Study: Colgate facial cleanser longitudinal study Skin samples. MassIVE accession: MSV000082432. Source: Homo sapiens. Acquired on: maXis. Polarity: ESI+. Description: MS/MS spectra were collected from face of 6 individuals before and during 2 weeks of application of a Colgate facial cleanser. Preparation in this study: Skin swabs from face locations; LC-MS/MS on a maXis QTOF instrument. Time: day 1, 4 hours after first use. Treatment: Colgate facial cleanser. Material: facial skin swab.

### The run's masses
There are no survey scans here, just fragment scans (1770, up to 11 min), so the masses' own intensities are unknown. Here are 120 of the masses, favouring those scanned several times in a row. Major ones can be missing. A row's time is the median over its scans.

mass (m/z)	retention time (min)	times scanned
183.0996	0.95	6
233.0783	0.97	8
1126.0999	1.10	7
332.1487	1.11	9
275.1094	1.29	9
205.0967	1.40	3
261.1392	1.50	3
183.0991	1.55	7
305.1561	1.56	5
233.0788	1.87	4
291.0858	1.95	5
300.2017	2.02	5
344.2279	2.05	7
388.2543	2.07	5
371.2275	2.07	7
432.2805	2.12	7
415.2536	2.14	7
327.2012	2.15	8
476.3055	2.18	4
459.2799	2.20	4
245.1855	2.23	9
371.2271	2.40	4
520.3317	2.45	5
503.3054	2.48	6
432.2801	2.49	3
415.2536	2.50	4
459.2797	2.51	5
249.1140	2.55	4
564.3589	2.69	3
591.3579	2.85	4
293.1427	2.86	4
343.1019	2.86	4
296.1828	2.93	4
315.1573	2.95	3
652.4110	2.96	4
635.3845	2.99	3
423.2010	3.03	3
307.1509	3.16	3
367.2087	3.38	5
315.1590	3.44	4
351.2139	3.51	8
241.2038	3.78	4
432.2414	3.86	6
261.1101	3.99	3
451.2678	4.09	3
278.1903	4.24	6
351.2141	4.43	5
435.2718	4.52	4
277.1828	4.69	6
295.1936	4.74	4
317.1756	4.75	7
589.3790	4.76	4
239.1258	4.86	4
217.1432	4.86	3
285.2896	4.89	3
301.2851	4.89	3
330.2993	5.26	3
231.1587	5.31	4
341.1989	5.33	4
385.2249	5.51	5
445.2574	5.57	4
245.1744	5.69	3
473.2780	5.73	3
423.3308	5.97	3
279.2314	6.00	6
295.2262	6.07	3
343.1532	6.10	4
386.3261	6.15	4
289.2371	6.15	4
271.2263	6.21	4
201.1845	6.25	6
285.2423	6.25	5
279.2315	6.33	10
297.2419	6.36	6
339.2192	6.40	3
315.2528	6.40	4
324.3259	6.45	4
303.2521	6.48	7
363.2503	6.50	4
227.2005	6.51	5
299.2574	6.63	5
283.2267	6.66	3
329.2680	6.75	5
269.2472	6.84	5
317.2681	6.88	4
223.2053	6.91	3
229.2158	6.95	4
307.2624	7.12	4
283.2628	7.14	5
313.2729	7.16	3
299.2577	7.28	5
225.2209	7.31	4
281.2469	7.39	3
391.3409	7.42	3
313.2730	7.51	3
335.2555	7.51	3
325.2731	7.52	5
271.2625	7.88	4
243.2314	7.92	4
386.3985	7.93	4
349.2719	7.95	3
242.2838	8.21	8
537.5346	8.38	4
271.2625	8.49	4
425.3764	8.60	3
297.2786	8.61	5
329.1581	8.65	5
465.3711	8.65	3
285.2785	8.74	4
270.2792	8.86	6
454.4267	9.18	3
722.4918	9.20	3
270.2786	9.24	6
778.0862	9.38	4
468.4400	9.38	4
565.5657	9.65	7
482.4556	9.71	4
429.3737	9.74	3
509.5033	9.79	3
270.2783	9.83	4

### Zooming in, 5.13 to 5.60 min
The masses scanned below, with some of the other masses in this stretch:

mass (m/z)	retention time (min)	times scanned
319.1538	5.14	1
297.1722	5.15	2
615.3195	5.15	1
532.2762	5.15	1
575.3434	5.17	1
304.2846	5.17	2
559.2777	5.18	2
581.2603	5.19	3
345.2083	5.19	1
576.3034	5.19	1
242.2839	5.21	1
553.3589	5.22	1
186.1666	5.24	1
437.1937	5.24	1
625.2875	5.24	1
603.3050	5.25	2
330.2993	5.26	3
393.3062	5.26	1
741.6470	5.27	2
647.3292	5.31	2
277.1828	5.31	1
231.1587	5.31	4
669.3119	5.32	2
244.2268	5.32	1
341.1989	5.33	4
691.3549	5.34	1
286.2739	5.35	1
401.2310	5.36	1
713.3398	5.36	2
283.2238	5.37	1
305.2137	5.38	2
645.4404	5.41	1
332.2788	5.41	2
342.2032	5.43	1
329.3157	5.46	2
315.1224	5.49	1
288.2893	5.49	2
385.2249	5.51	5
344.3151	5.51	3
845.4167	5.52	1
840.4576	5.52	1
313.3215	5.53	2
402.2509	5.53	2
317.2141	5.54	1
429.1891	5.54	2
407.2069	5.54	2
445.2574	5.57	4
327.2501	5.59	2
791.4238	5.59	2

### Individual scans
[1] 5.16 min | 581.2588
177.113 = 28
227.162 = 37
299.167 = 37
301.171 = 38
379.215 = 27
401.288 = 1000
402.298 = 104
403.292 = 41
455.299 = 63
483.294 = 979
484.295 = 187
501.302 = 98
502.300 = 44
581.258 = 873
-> Ion formula probably C24H46NaO12S+.
Peak formulas, by exact mass:
455.299 C23H44NaO7+
483.294 C24H44NaO8+ (loss of H2O4S)
501.302 C24H46NaO9+ (loss of SO3)
581.258 precursor

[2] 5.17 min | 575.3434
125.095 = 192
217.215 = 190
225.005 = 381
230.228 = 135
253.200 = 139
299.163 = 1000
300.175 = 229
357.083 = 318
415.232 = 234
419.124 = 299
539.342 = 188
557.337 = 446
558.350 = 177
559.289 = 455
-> Ion formula C29H51O11+; adduct and structure open. This scan alone may not settle the call.

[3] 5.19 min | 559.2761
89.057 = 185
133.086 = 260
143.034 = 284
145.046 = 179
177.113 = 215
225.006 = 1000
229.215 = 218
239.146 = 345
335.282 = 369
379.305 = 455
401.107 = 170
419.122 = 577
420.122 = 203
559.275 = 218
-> C24H47O12S+; most likely C24H46O12S as [M+H]+. No structure assigned. Class: Fatty Acyls.
Peak formulas, by exact mass:
133.086 C6H13O3+
143.034 C6H7O4+
177.113 C8H17O4+
225.006 C6H9O7S+
229.215 C14H29O2+
379.305 C20H43O6+
401.107 C14H25O11S+
419.122 C14H27O12S+
559.275 precursor
Chance of each structure for C24H46O12S [M+H]+:
CCCCCCCCCCOCCOCCOCCOCCOCCOC(=O)CC(C(=O)O)S(=O)(=O)O (in silico): 0.10
CCCCCCCCCCOCCOCCOCCOCCOCCOC(=O)C(CC(=O)O)S(=O)(=O)O (in silico): 0.04
something else: 0.86

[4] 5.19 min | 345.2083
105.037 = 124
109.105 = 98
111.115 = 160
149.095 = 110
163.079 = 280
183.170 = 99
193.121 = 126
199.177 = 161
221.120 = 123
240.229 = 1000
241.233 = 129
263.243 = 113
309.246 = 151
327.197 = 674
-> Ion formula probably C21H29O4+. This scan alone may not settle the call. Much of the strong signal is not assigned to this ion.

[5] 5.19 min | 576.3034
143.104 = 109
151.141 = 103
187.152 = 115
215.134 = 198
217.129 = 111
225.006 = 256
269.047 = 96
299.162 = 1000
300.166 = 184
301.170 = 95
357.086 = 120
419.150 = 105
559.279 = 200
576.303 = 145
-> Comes out with scan 3, and together they fit one molecule, C24H46O12S, as [M+H]+ there and [M+NH4]+ here. That would make the ion C24H50NO12S+.
Peak formulas, by exact mass:
187.152 C11H23S+
225.006 C6H9O7S+
269.047 C12H13O5S+
299.162 C19H23O3+
559.279 C24H47O12S+ (loss of NH3)
576.303 precursor

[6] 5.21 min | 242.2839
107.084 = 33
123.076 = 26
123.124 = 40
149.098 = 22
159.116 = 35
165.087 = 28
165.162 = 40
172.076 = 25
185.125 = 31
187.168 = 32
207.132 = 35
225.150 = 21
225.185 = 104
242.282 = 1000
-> Ion formula probably C16H36N+.

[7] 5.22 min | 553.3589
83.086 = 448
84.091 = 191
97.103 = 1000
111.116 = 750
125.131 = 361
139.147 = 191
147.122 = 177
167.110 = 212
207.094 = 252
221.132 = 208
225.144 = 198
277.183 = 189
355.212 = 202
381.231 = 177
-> By mass alone: 139.147 C10H19+, 125.131 C9H17+, 111.116 C8H15+, 83.086 C6H11+.

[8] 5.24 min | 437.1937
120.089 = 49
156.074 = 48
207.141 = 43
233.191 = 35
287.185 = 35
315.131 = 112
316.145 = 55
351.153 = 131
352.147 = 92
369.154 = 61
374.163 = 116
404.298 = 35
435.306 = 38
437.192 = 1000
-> Ion formula probably C24H30NaO6+. This scan alone may not settle the call.

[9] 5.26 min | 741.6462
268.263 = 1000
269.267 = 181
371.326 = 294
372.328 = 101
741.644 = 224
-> Ion formula probably C42H85N4O6+.
Peak formulas, by exact mass:
268.263 C17H34NO+
371.326 C21H43N2O3+
741.644 precursor

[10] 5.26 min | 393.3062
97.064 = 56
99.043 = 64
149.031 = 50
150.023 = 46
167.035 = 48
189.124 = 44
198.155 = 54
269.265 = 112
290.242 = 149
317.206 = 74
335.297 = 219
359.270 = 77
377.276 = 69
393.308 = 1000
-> Ion formula probably C21H42N2NaO3+. This scan alone may not settle the call.

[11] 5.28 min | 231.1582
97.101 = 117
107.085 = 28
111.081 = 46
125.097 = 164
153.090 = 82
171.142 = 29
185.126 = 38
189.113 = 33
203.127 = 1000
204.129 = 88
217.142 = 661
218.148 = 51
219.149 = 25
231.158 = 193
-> [M+H]+ of C12H22O4; best candidate, uncertain: 9-O-ethyl 1-O-methyl nonanedioate, CCOC(=O)CCCCCCCC(=O)OC.
Peak formulas, by exact mass:
97.101 C7H13+
111.081 C7H11O+
125.097 C8H13O+
153.090 C9H13O2+
203.127 C10H19O4+ (loss of C2H4)
217.142 C11H21O4+ (loss of CH2)
231.158 precursor
Chance of each structure for C12H22O4 [M+H]+:
9-O-ethyl 1-O-methyl nonanedioate, CCOC(=O)CCCCCCCC(=O)OC: 0.63
something else: 0.37

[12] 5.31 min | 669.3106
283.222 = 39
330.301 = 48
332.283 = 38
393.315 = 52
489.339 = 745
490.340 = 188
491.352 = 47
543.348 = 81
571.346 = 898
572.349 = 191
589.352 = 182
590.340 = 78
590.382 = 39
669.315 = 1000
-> Ion formula probably C28H54NaO14S+.
Peak formulas, by exact mass:
283.222 C15H32NaO3+
543.348 C27H52NaO9+
571.346 C28H52NaO10+ (loss of H2O4S)
589.352 C28H54NaO11+ (loss of SO3)
669.315 precursor

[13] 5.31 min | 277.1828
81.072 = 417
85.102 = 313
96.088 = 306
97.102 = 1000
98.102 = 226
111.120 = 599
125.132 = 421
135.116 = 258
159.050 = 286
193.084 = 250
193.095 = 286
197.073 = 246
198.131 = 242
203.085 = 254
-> Ion formula probably C14H29O3S+.

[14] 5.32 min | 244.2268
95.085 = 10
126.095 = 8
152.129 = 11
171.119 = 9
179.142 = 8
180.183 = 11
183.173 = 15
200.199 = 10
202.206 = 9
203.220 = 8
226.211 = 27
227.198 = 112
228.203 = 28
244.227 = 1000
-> Ion formula C14H30NO2+; adduct and structure open. This scan alone may not settle the call.

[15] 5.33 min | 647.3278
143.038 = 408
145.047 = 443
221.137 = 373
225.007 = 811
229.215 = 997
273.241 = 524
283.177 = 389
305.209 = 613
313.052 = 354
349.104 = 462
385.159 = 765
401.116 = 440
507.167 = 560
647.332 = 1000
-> Unknown.

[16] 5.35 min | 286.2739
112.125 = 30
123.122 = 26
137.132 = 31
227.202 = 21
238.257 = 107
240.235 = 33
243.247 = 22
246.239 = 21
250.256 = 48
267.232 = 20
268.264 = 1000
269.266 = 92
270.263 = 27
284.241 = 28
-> Ion formula C17H36NO2+; adduct and structure open. This scan alone may not settle the call.
Peak formulas, by exact mass:
268.264 C17H34NO+ (loss of H2O)

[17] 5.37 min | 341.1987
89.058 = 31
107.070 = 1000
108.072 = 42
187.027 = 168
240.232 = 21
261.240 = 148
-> [M+H]+ of C15H32O6S; a weak lead is 2-(2-undecoxyethoxy)ethyl hydrogen sulfate, CCCCCCCCCCCOCCOCCOS(=O)(=O)O or something close to it. Class: Organic sulfuric acids and derivatives.
Peak formulas, by exact mass:
107.070 C4H11O3+
187.027 C4H11O6S+
261.240 C15H33O3+ (loss of SO3)

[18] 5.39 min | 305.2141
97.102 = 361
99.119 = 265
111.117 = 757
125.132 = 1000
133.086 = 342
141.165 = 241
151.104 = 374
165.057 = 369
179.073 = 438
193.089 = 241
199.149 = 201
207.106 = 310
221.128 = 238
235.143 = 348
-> Ion formula probably C16H33O3S+. This scan alone may not settle the call.
Peak formulas, by exact mass:
97.102 C7H13+
111.117 C8H15+
125.132 C9H17+
165.057 C6H13O3S+
179.073 C7H15O3S+
193.089 C8H17O3S+
199.149 C12H23S+

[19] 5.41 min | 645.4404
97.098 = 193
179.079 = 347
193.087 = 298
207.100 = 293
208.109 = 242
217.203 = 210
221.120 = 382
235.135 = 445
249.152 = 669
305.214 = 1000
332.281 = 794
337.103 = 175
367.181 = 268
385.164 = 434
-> Ion formula C32H69O8S2+; adduct and structure open. This scan alone may not settle the call.

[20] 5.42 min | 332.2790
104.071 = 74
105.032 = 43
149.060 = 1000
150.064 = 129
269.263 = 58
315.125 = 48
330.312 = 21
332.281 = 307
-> Ion formula C18H38NO4+; adduct and structure open. This scan alone may not settle the call.

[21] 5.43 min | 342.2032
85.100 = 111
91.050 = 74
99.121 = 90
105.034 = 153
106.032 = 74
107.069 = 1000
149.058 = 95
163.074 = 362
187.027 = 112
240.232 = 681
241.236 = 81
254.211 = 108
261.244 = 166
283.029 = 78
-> Ion formula probably C21H28NO3+. This scan alone may not settle the call.
Peak formulas, by exact mass:
85.100 C6H13+
105.034 C7H5O+
107.069 C4H11O3+
149.058 C9H9O2+
163.074 C10H11O2+

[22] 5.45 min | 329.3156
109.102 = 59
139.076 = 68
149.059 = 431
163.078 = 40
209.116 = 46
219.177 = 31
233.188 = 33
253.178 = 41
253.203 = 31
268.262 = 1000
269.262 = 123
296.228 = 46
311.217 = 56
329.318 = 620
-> C19H41N2O2+; most likely C19H40N2O2 as [M+H]+. No structure assigned. This scan alone may not settle the call.
Peak formulas, by exact mass:
139.076 C8H11O2+
268.262 C17H34NO+ (loss of C2H7NO)
329.318 precursor
Chance of each structure for C19H40N2O2 [M+H]+:
N,N-dimethyl-3-(tetradecanoylamino)propan-1-amine oxide, CCCCCCCCCCCCCC(=O)NCCC[N+](C)(C)[O-]: 0.42
something else: 0.58

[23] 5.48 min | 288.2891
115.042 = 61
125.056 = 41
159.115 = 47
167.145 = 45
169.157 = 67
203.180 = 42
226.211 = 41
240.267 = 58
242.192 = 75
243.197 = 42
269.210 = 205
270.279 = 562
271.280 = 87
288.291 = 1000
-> Ion formula C17H38NO2+; adduct and structure open.
Peak formulas, by exact mass:
240.267 C16H34N+ (loss of CH4O2)
270.279 C17H36NO+ (loss of H2O)
288.291 precursor

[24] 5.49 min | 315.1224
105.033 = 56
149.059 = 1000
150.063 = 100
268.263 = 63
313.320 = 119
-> [M+H]+ of C18H18O5; best candidate, uncertain: Diethylene glycol dibenzoate, O=C(OCCOCCOC(=O)c1ccccc1)c1ccccc1.
Peak formulas, by exact mass:
105.033 C7H5O+
149.059 C9H9O2+
Chance of each structure for C18H18O5 [M+H]+:
Diethylene glycol dibenzoate, O=C(OCCOCCOC(=O)c1ccccc1)c1ccccc1: 0.53
something else: 0.47

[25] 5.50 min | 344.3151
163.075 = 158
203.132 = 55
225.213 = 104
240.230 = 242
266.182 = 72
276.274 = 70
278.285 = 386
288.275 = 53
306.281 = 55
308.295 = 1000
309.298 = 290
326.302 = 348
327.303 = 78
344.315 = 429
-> C20H42NO3+; most likely C20H41NO3 as [M+H]+. No structure assigned.
Peak formulas, by exact mass:
240.230 C15H30NO+
278.285 C19H36N+
308.295 C20H38NO+ (loss of 2 H2O)
326.302 C20H40NO2+ (loss of H2O)
344.315 precursor

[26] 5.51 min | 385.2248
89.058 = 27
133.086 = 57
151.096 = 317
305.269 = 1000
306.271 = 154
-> [M+H]+ of C17H36O7S; a weak lead is 2-[2-(2-undecoxyethoxy)ethoxy]ethyl hydrogen sulfate, CCCCCCCCCCCOCCOCCOCCOS(=O)(=O)O or something close to it. Class: Organic sulfuric acids and derivatives.
Peak formulas, by exact mass:
133.086 C6H13O3+
151.096 C6H15O4+
305.269 C17H37O4+ (loss of SO3)

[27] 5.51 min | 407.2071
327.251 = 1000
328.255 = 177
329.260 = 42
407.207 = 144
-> Appears at about the same time as scan 26, and the two masses fit one molecule, C17H36O7S, as [M+H]+ there and [M+Na]+ here. So this ion is probably C17H36NaO7S+.
Peak formulas, by exact mass:
327.251 C17H36NaO4+ (loss of SO3)
407.207 precursor
Chance of each structure for C17H36O7S [M+Na]+:
2-[2-(2-undecoxyethoxy)ethoxy]ethyl hydrogen sulfate, CCCCCCCCCCCOCCOCCOCCOS(=O)(=O)O: 0.46
something else: 0.54

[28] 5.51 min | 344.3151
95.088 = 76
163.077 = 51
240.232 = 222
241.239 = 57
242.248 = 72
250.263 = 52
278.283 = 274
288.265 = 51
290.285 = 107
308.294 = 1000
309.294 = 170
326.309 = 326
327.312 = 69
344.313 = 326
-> C20H42NO3+; most likely C20H41NO3 as [M+H]+. No structure assigned.
Peak formulas, by exact mass:
240.232 C15H30NO+
242.248 C15H32NO+
278.283 C19H36N+
290.285 C20H36N+ (loss of 3 H2O)
308.294 C20H38NO+ (loss of 2 H2O)
344.313 precursor

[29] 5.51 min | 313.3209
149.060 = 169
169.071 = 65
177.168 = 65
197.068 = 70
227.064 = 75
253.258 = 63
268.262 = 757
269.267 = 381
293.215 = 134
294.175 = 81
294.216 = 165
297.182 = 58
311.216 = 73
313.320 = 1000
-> C19H41N2O+; most likely C19H40N2O as [M+H]+. No structure assigned.

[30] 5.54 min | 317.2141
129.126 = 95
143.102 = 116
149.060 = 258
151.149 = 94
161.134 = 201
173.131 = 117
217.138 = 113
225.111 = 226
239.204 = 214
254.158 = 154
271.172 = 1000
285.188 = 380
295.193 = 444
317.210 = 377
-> Mass differences fit CH4O to 285.188, C2H6O to 271.172.

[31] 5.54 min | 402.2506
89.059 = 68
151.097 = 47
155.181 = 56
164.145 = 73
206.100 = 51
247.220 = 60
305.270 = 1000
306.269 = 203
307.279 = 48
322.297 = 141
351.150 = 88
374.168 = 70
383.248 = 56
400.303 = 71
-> Elutes with scan 26, and the two masses fit one molecule, C17H36O7S, as [M+H]+ there and [M+NH4]+ here. The ion is then C17H40NO7S+.
Peak formulas, by exact mass:
89.059 C4H9O2+
151.097 C6H15O4+
206.100 C12H16NS+
305.270 C17H37O4+ (loss of H3NO3S)
Chance of each structure for C17H36O7S [M+NH4]+:
2-[2-(2-undecoxyethoxy)ethoxy]ethyl hydrogen sulfate, CCCCCCCCCCCOCCOCCOCCOS(=O)(=O)O: 0.47
something else: 0.53

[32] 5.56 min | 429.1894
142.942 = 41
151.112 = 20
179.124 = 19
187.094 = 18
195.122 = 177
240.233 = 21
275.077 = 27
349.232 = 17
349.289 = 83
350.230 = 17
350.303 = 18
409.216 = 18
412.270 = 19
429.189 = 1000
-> Appears at about the same time as scan 26, and the two masses fit one molecule, C17H36O7S, as [M+H]+ there and [M+2Na-H]+ here. Going by this scan only: Ion formula probably C22H30NaO7+. This scan alone may not settle the call.

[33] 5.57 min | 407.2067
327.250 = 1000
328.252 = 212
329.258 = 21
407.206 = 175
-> Elutes with scan 26, and together they fit one molecule, C17H36O7S, as [M+H]+ there and [M+Na]+ here. That would make the ion C17H36NaO7S+.
Peak formulas, by exact mass:
327.250 C17H36NaO4+ (loss of SO3)
407.206 precursor
Chance of each structure for C17H36O7S [M+Na]+:
2-[2-(2-undecoxyethoxy)ethoxy]ethyl hydrogen sulfate, CCCCCCCCCCCOCCOCCOCCOS(=O)(=O)O: 0.46
something else: 0.54

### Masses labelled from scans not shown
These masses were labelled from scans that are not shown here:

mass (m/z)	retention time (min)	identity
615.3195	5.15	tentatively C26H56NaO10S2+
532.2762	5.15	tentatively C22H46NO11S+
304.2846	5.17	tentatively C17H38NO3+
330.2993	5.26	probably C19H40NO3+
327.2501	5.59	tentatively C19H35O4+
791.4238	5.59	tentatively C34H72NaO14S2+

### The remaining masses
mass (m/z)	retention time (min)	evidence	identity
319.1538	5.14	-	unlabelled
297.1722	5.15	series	likely an ethoxylated polymer, in a series with steps of C2H4O
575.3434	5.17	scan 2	probably C29H51O11+
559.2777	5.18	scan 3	probably C24H46O12S [M+H]+, in a PEG-type series, so probably a contaminant
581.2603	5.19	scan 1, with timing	probably [M+Na]+ of the molecule that gives 559.2777 (C24H46O12S), in a PEG-type series, so probably a contaminant
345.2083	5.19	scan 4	tentatively C21H29O4+ (the spectrum may be mixed)
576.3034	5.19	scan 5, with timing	probably [M+NH4]+ of the molecule that gives 559.2777 (C24H46O12S), in a PEG-type series, so probably a contaminant
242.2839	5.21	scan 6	tentatively C16H36N+
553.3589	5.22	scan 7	unlabelled
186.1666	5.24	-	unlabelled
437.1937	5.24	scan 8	tentatively C24H30NaO6+
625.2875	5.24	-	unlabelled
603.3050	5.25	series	likely an ethoxylated polymer, in a series with steps of C2H4O
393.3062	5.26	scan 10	tentatively C21H42N2NaO3+
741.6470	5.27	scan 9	tentatively C42H85N4O6+
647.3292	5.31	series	likely an ethoxylated polymer, in a series with steps of C2H4O
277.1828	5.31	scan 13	tentatively C14H29O3S+
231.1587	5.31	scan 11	tentatively 9-O-ethyl 1-O-methyl nonanedioate, C12H22O4 [M+H]+
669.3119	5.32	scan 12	tentatively C28H54NaO14S+
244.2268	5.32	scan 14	probably C14H30NO2+
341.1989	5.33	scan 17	tentatively 2-(2-undecoxyethoxy)ethyl hydrogen sulfate or an isomer, C15H32O6S [M+H]+, usually a lab contaminant
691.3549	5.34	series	likely an ethoxylated polymer, in a series with steps of C2H4O
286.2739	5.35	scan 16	probably C17H36NO2+
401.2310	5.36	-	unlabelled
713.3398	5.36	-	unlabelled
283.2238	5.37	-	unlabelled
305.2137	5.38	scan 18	tentatively C16H33O3S+
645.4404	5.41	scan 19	probably C32H69O8S2+
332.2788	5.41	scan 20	probably C18H38NO4+
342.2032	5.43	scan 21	tentatively C21H28NO3+
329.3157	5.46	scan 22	probably C19H40N2O2 [M+H]+
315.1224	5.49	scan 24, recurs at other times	tentatively Diethylene glycol dibenzoate, C18H18O5 [M+H]+, usually a lab contaminant (perhaps background, or a peak's tail)
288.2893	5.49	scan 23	C17H38NO2+
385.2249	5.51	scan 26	tentatively 2-[2-(2-undecoxyethoxy)ethoxy]ethyl hydrogen sulfate or an isomer, C17H36O7S [M+H]+, usually a lab contaminant
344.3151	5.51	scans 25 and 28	probably C20H41NO3 [M+H]+
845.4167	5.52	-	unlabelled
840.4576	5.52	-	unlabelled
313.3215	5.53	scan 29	probably C19H40N2O [M+H]+
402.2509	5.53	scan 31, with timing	probably [M+NH4]+ of the molecule that gives 385.2249 (C17H36O7S), usually a lab contaminant
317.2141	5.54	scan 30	unlabelled
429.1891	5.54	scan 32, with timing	tentatively C22H30NaO7+, though it may just be [M+2Na-H]+ of the molecule that gives 385.2249 (C17H36O7S), usually a lab contaminant
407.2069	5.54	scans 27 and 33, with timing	probably [M+Na]+ of the molecule that gives 385.2249 (C17H36O7S), usually a lab contaminant
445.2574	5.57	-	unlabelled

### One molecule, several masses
- At 5.18 min, 3 masses probably come from one molecule, C24H46O12S, in a PEG-type series, so probably a contaminant: 559.2777 [M+H]+, 581.2603 [M+Na]+ and 576.3034 [M+NH4]+.
- At 5.51 min, 3 masses probably come from one molecule, tentatively 2-[2-(2-undecoxyethoxy)ethoxy]ethyl hydrogen sulfate or an isomer (C17H36O7S), usually a lab contaminant: 385.2249 [M+H]+, 407.2069 [M+Na]+ and 402.2509 [M+NH4]+.